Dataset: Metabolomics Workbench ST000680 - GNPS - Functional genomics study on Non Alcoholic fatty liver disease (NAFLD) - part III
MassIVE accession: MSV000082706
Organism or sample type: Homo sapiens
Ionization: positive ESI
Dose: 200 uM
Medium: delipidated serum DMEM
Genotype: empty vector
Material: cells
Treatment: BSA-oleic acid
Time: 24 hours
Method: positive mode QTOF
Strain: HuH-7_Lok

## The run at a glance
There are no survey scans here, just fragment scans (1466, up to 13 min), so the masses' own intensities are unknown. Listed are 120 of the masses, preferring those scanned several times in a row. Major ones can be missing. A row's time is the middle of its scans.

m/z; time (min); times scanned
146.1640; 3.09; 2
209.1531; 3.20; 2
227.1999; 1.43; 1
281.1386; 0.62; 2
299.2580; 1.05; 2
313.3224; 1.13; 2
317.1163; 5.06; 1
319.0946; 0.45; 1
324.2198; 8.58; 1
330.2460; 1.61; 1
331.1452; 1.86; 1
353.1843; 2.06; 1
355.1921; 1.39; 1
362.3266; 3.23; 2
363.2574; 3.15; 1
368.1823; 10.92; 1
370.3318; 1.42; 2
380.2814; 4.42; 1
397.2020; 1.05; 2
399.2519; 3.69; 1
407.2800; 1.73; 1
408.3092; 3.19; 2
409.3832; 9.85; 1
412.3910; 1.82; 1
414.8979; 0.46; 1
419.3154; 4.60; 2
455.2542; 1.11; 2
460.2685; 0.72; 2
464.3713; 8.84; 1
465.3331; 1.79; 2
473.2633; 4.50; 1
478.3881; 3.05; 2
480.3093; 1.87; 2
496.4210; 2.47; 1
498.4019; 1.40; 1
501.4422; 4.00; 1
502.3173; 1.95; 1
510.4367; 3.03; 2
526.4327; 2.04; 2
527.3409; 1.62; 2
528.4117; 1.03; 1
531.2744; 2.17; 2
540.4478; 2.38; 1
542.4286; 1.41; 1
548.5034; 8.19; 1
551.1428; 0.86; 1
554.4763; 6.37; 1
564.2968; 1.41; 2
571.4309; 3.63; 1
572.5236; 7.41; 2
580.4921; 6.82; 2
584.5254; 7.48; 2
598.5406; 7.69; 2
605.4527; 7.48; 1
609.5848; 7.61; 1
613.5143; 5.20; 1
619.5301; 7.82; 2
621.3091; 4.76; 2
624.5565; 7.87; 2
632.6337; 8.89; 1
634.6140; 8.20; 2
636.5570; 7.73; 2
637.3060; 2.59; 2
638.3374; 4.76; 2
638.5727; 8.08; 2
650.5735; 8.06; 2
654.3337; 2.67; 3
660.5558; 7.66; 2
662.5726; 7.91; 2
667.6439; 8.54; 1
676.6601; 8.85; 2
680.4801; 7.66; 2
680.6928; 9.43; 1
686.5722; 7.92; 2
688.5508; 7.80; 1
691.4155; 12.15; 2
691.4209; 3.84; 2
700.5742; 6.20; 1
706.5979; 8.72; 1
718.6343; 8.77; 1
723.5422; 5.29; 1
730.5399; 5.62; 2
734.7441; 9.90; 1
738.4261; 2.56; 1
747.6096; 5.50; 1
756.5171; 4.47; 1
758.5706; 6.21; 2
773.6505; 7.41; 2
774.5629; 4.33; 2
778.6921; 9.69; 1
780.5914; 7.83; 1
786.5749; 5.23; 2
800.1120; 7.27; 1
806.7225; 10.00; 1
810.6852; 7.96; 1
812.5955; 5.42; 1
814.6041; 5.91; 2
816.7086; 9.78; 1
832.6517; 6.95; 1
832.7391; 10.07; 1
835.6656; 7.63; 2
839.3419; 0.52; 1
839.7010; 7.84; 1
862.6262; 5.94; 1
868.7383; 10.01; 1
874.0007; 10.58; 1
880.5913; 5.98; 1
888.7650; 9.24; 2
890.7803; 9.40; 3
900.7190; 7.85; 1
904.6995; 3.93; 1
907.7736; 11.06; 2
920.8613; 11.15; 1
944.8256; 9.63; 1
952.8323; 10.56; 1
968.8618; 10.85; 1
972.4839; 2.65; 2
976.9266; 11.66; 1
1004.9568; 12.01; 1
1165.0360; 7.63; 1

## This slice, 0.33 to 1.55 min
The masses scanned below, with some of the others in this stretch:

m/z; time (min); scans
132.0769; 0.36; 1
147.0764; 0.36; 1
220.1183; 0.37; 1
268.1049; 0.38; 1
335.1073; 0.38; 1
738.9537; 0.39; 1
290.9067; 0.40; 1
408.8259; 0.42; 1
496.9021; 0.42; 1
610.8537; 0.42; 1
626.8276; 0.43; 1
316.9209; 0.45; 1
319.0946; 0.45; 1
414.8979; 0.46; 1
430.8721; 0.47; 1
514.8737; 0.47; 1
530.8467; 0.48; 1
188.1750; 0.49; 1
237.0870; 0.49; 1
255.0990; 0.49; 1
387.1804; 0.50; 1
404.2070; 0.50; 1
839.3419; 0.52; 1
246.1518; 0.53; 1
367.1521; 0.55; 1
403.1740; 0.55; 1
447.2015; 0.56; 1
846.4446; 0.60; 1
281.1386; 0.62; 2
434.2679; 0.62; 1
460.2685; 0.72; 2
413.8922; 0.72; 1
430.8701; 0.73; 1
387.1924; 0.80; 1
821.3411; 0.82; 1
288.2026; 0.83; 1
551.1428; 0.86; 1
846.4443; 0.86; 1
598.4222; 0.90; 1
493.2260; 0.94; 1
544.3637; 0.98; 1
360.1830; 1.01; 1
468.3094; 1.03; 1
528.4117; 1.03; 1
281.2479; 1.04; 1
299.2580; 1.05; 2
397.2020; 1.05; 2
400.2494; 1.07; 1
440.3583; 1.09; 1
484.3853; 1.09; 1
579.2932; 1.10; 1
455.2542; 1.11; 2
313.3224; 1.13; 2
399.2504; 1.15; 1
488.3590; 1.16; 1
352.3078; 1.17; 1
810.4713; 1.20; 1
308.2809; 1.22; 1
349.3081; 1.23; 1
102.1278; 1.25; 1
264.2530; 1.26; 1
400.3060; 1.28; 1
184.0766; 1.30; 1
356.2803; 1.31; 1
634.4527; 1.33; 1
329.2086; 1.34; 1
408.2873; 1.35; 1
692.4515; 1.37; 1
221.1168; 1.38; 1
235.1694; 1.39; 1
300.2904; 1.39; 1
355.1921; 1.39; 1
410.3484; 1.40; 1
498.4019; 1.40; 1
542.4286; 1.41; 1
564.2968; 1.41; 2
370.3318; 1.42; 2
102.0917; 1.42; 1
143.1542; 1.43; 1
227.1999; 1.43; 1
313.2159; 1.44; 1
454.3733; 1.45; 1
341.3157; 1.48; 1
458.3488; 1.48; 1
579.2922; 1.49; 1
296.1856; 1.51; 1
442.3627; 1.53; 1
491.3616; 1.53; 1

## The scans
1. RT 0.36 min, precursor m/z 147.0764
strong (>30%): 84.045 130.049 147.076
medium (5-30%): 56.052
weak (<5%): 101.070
[M+H]+ of C5H10N2O3: Glutamine, NC(=O)CCC(N)C(=O)O. Estimated probability 0.91. Likely class: Carboxylic acids and derivatives.
Peaks:
147.076 precursor
130.049 C5H8NO3+ (loss of NH3)
84.045 C4H6NO+ (loss of CH5NO2)
Chance of each structure for C5H10N2O3 [M+H]+:
91% Glutamine, NC(=O)CCC(N)C(=O)O
9% other

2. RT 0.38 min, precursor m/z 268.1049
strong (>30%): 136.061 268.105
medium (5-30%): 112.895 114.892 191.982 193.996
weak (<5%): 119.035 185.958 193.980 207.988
Formula: undetermined. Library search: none.

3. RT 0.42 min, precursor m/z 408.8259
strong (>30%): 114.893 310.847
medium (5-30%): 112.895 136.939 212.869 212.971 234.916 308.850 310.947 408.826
Likely inorganic or metal-containing ion. Estimated probability 0.80.

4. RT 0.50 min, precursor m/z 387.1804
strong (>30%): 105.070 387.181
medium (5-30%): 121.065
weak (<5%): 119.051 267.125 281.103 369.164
[M+H]+ of C22H26O6; best candidate, uncertain: Cc1ccc(C2OC3COC(c4ccc(C)cc4)OC3C(C(O)CO)O2)cc1. Estimated probability 0.55.
Peaks:
387.181 precursor
281.103 C14H17O6+
121.065 C8H9O+
105.070 C8H9+
Chance of each structure for C22H26O6 [M+H]+:
55% Cc1ccc(C2OC3COC(c4ccc(C)cc4)OC3C(C(O)CO)O2)cc1
4% Cc1ccccc1C1(C)OC2COC(c3ccccc3)OC2C(C(O)CO)O1
4% Cc1ccc(C2OCC(C3OC(c4ccc(C)cc4)OC3C(O)CO)O2)cc1
3% Cc1cccc(C2OC3COC(c4cccc(C)c4)OC3C(C(O)CO)O2)c1
34% other

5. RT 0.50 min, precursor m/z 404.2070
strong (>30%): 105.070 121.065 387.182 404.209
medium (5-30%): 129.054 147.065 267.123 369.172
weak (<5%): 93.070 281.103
Comes out with scan 4, and the two masses fit one molecule, C22H26O6, as [M+H]+ there and [M+NH4]+ here. So this ion is probably C22H30NO6+.
Peaks:
404.209 precursor
387.182 C22H27O6+ (loss of NH3)
281.103 C14H17O6+
267.123 C14H19O5+
147.065 C6H11O4+
129.054 C6H9O3+
121.065 C8H9O+
105.070 C8H9+
93.070 C7H9+
Chance of each structure for C22H26O6 [M+NH4]+:
47% Cc1ccc(C2OC3COC(c4ccc(C)cc4)OC3C(C(O)CO)O2)cc1
6% Cc1cccc(C2OC3COC(c4cccc(C)c4)OC3C(C(O)CO)O2)c1
5% Cc1ccccc1C1OC2COC(c3ccccc3C)OC2C(C(O)CO)O1
4% Cc1ccc(C2OCC(C3OC(c4ccc(C)cc4)OC3C(O)CO)O2)cc1
38% other

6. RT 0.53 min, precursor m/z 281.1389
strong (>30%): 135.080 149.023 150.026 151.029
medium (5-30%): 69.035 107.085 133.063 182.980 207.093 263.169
Best ion formula, uncertain: C15H21O5+. This scan alone may not settle the call.

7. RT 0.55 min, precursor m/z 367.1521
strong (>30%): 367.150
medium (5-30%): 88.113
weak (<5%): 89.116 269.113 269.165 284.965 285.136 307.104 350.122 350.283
Fragments with one fitting formula: 88.113 C5H14N+. Formula: undetermined. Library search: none.

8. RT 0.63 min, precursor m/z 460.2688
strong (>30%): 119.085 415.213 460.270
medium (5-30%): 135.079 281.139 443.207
Best ion formula, uncertain: C26H38NO6+. Estimated probability 0.59.
Peaks:
460.270 precursor
415.213 C24H31O6+ (loss of C2H7N)
281.139 C15H21O5+
135.079 C9H11O+
119.085 C9H11+

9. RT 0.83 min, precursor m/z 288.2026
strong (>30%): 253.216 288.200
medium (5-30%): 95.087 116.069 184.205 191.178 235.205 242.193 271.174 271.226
Formula: undetermined. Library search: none.

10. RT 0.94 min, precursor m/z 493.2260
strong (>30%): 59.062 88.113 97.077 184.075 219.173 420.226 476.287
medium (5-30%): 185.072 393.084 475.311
Fragments with one fitting formula: 97.077 C5H9N2+, 88.113 C5H14N+. Formula: undetermined. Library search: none.

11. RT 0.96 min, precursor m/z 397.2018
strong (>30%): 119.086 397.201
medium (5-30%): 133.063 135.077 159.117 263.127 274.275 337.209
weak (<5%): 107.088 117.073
Ion C24H29O5+, likely [M+H]+ of C24H28O5; structure open. This scan alone may not settle the call. Estimated probability 0.80.
Peaks:
397.201 precursor
263.127 C15H19O4+
159.117 C12H15+
119.086 C9H11+
Chance of each structure for C24H30O6 [M+H-H2O]+:
17% Dimethyldibenzylidene sorbitol, Cc1ccc(C2OC3COC(c4ccc(C)c(C)c4)OC3C(C(O)CO)O2)cc1C
4% Cc1ccc(C)c(C2OC3COC(c4cc(C)ccc4C)OC3C(C(O)CO)O2)c1
79% other

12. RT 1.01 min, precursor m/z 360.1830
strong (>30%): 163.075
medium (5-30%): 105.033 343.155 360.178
Tentatively Di(propylene glycol) dibenzoate, CC(COCC(C)OC(=O)c1ccccc1)OC(=O)c1ccccc1 or a related isomer (C20H22O5, [M+NH4]+). Estimated probability 0.58.
Peaks:
360.178 precursor
343.155 C20H23O5+ (loss of NH3)
163.075 C10H11O2+
105.033 C7H5O+
Chance of each structure for C20H22O5 [M+NH4]+:
40% Di(propylene glycol) dibenzoate, CC(COCC(C)OC(=O)c1ccccc1)OC(=O)c1ccccc1
8% 3-(3-benzoyloxypropoxy)propyl benzoate, O=C(OCCCOCCCOC(=O)c1ccccc1)c1ccccc1
4% 2-(2-benzoyloxypropoxy)propyl benzoate, CC(COC(=O)c1ccccc1)OCC(C)OC(=O)c1ccccc1
3% 2-(1-benzoyloxypropan-2-yloxy)propyl benzoate, CC(COC(=O)c1ccccc1)OC(C)COC(=O)c1ccccc1
45% other

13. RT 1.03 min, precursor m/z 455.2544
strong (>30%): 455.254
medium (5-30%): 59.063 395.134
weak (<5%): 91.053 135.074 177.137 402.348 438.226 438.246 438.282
Best ion formula, uncertain: C26H35N2O5+. This ion alone may not settle the call.

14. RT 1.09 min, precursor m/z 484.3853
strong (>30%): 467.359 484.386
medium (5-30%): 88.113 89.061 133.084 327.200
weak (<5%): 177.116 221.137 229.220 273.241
The ion is C24H54NO8+. Estimated probability 0.99. Likely class: Organooxygen compounds.
Peaks:
484.386 precursor
467.359 C24H51O8+ (loss of NH3)
327.200 C14H31O8+
221.137 C10H21O5+
177.116 C11H15NO+•

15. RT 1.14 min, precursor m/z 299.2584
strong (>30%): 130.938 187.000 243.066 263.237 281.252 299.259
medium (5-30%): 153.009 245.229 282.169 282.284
The ion is C18H35O3+. This scan alone may not settle the call.

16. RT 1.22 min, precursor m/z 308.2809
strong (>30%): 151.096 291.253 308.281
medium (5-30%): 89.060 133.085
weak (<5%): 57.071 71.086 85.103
Best ion formula, uncertain: C16H38NO4+. Estimated probability 0.69.
Peaks:
308.281 precursor
291.253 C16H35O4+ (loss of NH3)
151.096 C6H15O4+
Chance of each structure for C16H34O4 [M+NH4]+:
20% 2-[2-(2-decoxyethoxy)ethoxy]ethanol, CCCCCCCCCCOCCOCCOCCO
4% 2-[2-[2-(3-methylnonoxy)ethoxy]ethoxy]ethanol, CCCCCCC(C)CCOCCOCCOCCO
4% 2-[2-[2-(8-methylnonoxy)ethoxy]ethoxy]ethanol, CC(C)CCCCCCCOCCOCCOCCO
3% 2-[2-[2-(2-methylnonoxy)ethoxy]ethoxy]ethanol, CCCCCCCC(C)COCCOCCOCCO
69% other

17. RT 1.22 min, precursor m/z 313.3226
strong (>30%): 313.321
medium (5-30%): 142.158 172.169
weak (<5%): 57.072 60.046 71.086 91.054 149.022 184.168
Ion C19H41N2O+, likely [M+H]+ of C19H40N2O; structure open. Estimated probability 0.98. Likely class: Carboxylic acids and derivatives.
Peaks:
313.321 precursor
172.169 C10H22NO+
142.158 C9H20N+
91.054 C7H7+
71.086 C5H11+
Chance of each structure for C19H40N2O [M+H]+:
10% CCCCCCCCNCCC(=O)NCCCCCCCC (in silico)
90% other

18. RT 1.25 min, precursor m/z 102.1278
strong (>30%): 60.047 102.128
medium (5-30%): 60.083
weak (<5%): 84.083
Best ion formula, uncertain: C6H16N+.

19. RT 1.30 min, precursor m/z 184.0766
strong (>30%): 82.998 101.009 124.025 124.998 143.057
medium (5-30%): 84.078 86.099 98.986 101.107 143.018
Mass differences fit H3PO4 to 86.099. Formula: undetermined. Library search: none.

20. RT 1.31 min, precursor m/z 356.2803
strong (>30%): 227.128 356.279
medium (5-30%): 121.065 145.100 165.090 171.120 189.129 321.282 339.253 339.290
The ion is C20H38NO4+. Estimated probability 0.97.
Peaks:
356.279 precursor
339.253 C20H35O4+ (loss of NH3)
227.128 C12H19O4+
121.065 C8H9O+

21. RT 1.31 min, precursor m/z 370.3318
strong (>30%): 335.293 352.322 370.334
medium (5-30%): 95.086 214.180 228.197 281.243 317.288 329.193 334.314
Mass differences fit H2O to 352.322. Candidate ion formulas, none certain: C22H44NO3+, score 0.94. The first would be C22H43NO3 as [M+H]+. If C22H44NO3+: assigned product ions: 352.322 C22H42NO2+, 335.293 C22H39O2+, 228.197 C13H26NO2+, 214.180 C12H24NO2+, 95.086 C7H11+. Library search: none.

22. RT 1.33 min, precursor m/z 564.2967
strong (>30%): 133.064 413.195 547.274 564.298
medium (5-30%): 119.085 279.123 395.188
Ion C33H42NO7+, likely [M+NH4]+ of C33H38O7; structure open. Estimated probability 0.77.
Peaks:
564.298 precursor
413.195 C24H29O6+
279.123 C15H19O5+
133.064 C9H9O+
119.085 C9H11+

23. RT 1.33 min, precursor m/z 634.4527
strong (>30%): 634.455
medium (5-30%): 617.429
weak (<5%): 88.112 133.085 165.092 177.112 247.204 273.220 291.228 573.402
The ion is C33H64NO10+. Estimated probability 1.00. Likely class: Phenol ethers.
Peaks:
634.455 precursor
617.429 C33H61O10+ (loss of NH3)
573.402 C31H57O9+ (loss of C2H7NO)
273.220 C19H29O+
177.112 C8H17O4+
165.092 C10H13O2+
133.085 C6H13O3+

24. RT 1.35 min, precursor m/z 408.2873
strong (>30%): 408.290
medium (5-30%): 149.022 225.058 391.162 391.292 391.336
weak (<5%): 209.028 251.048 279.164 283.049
The ion is C22H43KNO3+. This ion alone may not settle the call.

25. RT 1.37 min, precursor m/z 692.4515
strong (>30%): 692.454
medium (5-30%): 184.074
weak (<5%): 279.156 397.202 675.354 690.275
Best ion formula, uncertain: C35H67NO10P+.
Peaks:
692.454 precursor
184.074 C5H15NO4P+

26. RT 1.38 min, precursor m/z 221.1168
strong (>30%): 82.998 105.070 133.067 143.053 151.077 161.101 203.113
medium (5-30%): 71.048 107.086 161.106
Best ion formula, uncertain: C13H17O3+.

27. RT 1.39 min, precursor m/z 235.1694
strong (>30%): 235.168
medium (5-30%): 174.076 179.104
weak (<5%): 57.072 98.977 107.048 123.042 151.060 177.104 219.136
Ion C15H23O2+, likely [M+H]+ of C15H22O2; structure open.

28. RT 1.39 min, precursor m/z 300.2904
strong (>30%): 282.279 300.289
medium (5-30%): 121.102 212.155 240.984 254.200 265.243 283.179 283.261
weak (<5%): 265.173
The ion is C18H38NO2+.

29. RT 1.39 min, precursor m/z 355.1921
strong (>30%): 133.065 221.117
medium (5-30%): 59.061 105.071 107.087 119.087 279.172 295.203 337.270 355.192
Best ion formula, uncertain: C22H27O4+. This scan alone may not settle the call. Estimated probability 0.68.
Peaks:
355.192 precursor
221.117 C13H17O3+
133.065 C9H9O+
105.071 C8H9+

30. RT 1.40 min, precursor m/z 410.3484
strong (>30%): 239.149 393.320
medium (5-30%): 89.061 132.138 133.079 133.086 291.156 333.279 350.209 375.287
Mass differences fit NH3 to 393.320. Fragments with one fitting formula: 132.138 C7H18NO+. Formula: undetermined. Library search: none.

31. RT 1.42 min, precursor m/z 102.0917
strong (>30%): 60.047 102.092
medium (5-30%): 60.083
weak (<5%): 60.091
Best ion formula, uncertain: C5H12NO+.

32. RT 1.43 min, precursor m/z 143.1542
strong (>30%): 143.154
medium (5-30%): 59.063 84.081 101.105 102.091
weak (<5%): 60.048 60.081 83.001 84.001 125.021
Best ion formula, uncertain: C8H19N2+. This ion alone may not settle the call.

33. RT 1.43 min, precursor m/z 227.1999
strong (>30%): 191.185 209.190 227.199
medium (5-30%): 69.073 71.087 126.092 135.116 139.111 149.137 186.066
Mass differences fit H2O to 209.190. Formula: undetermined. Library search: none.

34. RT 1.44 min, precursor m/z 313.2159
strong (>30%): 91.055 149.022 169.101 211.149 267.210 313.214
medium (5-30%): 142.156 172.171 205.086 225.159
Ion C21H29O2+, likely [M+H]+ of C21H28O2; structure open. Estimated probability 0.75.
Peaks:
313.214 precursor
267.210 C20H27+ (loss of CH2O2)
211.149 C16H19+
169.101 C13H13+
91.055 C7H7+

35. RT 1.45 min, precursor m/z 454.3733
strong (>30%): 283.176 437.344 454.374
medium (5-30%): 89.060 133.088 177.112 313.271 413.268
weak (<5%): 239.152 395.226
Best ion formula, uncertain: C23H52NO7+. This scan alone may not settle the call.

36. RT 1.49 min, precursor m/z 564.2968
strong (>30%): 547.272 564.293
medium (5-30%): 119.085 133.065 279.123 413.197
Best ion formula, uncertain: C33H42NO7+. Estimated probability 0.57.
Peaks:
564.293 precursor
547.272 C33H39O7+ (loss of NH3)
413.197 C24H29O6+
279.123 C15H19O5+
133.065 C9H9O+
119.085 C9H11+

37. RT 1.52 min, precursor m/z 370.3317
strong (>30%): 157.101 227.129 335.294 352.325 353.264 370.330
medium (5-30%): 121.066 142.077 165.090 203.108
The ion is C22H44NO3+. This scan alone may not settle the call.

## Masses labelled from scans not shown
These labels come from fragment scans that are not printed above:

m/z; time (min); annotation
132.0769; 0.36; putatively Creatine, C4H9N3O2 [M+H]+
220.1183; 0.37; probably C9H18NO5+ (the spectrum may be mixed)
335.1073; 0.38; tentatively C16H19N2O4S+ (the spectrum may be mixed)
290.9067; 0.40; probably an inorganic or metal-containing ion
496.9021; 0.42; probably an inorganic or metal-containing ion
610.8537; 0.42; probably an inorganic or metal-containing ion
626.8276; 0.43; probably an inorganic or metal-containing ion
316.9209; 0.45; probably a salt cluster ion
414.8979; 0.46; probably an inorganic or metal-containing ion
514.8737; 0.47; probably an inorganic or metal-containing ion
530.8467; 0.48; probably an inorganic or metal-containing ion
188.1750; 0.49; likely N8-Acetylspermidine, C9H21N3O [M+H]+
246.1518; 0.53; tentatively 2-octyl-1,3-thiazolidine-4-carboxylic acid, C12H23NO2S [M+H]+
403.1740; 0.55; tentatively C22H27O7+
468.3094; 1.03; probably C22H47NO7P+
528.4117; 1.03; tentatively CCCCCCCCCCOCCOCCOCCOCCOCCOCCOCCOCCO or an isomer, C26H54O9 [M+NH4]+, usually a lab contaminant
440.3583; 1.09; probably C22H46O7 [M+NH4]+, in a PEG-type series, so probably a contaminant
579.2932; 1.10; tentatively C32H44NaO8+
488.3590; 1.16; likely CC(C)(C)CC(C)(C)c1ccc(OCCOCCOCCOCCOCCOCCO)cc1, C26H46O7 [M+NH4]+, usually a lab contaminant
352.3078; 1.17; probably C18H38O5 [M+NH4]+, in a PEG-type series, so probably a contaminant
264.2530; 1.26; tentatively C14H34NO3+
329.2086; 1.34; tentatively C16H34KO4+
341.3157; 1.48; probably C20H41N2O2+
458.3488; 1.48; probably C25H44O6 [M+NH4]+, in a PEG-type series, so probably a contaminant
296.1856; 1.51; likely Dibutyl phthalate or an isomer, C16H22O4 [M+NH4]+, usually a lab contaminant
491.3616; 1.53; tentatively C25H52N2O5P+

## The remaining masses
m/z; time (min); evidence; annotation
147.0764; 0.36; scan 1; Glutamine, C5H10N2O3 [M+H]+
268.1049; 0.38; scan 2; unknown
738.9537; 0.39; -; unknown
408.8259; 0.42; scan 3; probably an inorganic or metal-containing ion
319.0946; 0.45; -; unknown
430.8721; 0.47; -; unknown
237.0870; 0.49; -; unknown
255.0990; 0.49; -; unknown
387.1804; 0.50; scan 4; tentatively Cc1ccc(C2OC3COC(c4ccc(C)cc4)OC3C(C(O)CO)O2)cc1, C22H26O6 [M+H]+
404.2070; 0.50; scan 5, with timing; probably [M+NH4]+ of the molecule that gives 387.1804 (C22H26O6)
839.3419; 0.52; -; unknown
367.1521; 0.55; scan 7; unknown
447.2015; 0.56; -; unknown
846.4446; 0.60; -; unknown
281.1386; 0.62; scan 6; tentatively C15H21O5+
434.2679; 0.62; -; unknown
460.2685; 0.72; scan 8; tentatively C26H38NO6+
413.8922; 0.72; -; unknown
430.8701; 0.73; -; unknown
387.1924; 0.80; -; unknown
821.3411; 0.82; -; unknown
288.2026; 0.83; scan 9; unknown
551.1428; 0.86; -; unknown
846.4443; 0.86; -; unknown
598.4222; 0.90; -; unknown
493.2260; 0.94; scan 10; unknown
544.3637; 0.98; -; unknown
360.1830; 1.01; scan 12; tentatively Di(propylene glycol) dibenzoate or an isomer, C20H22O5 [M+NH4]+, usually a lab contaminant
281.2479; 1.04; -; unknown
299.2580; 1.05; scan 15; probably C18H35O3+
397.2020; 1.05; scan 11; probably C24H28O5 [M+H]+
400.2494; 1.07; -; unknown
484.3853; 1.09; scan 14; C24H54NO8+, in a PEG-type series, so probably a contaminant
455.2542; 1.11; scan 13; tentatively C26H35N2O5+
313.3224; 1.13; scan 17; probably C19H40N2O [M+H]+
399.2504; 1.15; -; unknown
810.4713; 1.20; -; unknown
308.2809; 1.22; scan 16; tentatively C16H38NO4+, in a PEG-type series, so probably a contaminant
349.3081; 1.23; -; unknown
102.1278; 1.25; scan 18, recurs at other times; tentatively C6H16N+ (perhaps background, or a peak's tail)
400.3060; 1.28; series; probably a PEG-type polymer or detergent, one of a series with steps of C2H4O
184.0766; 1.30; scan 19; unknown
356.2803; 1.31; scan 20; C20H38NO4+, in a PEG-type series, so probably a contaminant
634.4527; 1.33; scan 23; C33H64NO10+
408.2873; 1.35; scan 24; probably C22H43KNO3+
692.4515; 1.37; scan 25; tentatively C35H67NO10P+
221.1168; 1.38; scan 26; tentatively C13H17O3+
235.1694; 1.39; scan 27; probably C15H22O2 [M+H]+
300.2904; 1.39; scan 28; probably C18H38NO2+
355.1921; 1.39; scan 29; tentatively C22H27O4+
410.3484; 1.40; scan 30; unknown
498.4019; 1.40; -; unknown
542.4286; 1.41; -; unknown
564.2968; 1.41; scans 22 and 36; probably C33H38O7 [M+NH4]+
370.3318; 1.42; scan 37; probably C22H44NO3+
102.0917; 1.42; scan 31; tentatively C5H12NO+
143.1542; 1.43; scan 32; tentatively C8H19N2+
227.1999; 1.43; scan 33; unknown
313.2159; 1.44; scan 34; probably C21H28O2 [M+H]+
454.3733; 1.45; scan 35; tentatively C23H52NO7+
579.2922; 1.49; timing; probably [2M+Na]+ of the molecule that gives 296.1856 (likely Dibutyl phthalate or an isomer), usually a lab contaminant
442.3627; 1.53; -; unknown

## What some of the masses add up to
- At 0.50 min, 2 masses probably come from one molecule, tentatively Cc1ccc(C2OC3COC(c4ccc(C)cc4)OC3C(C(O)CO)O2)cc1 (C22H26O6): 387.1804 [M+H]+ and 404.2070 [M+NH4]+.
- At 1.51 min, 2 masses probably come from one molecule, likely Dibutyl phthalate or an isomer (C16H22O4), usually a lab contaminant: 296.1856 [M+NH4]+ and 579.2922 [2M+Na]+.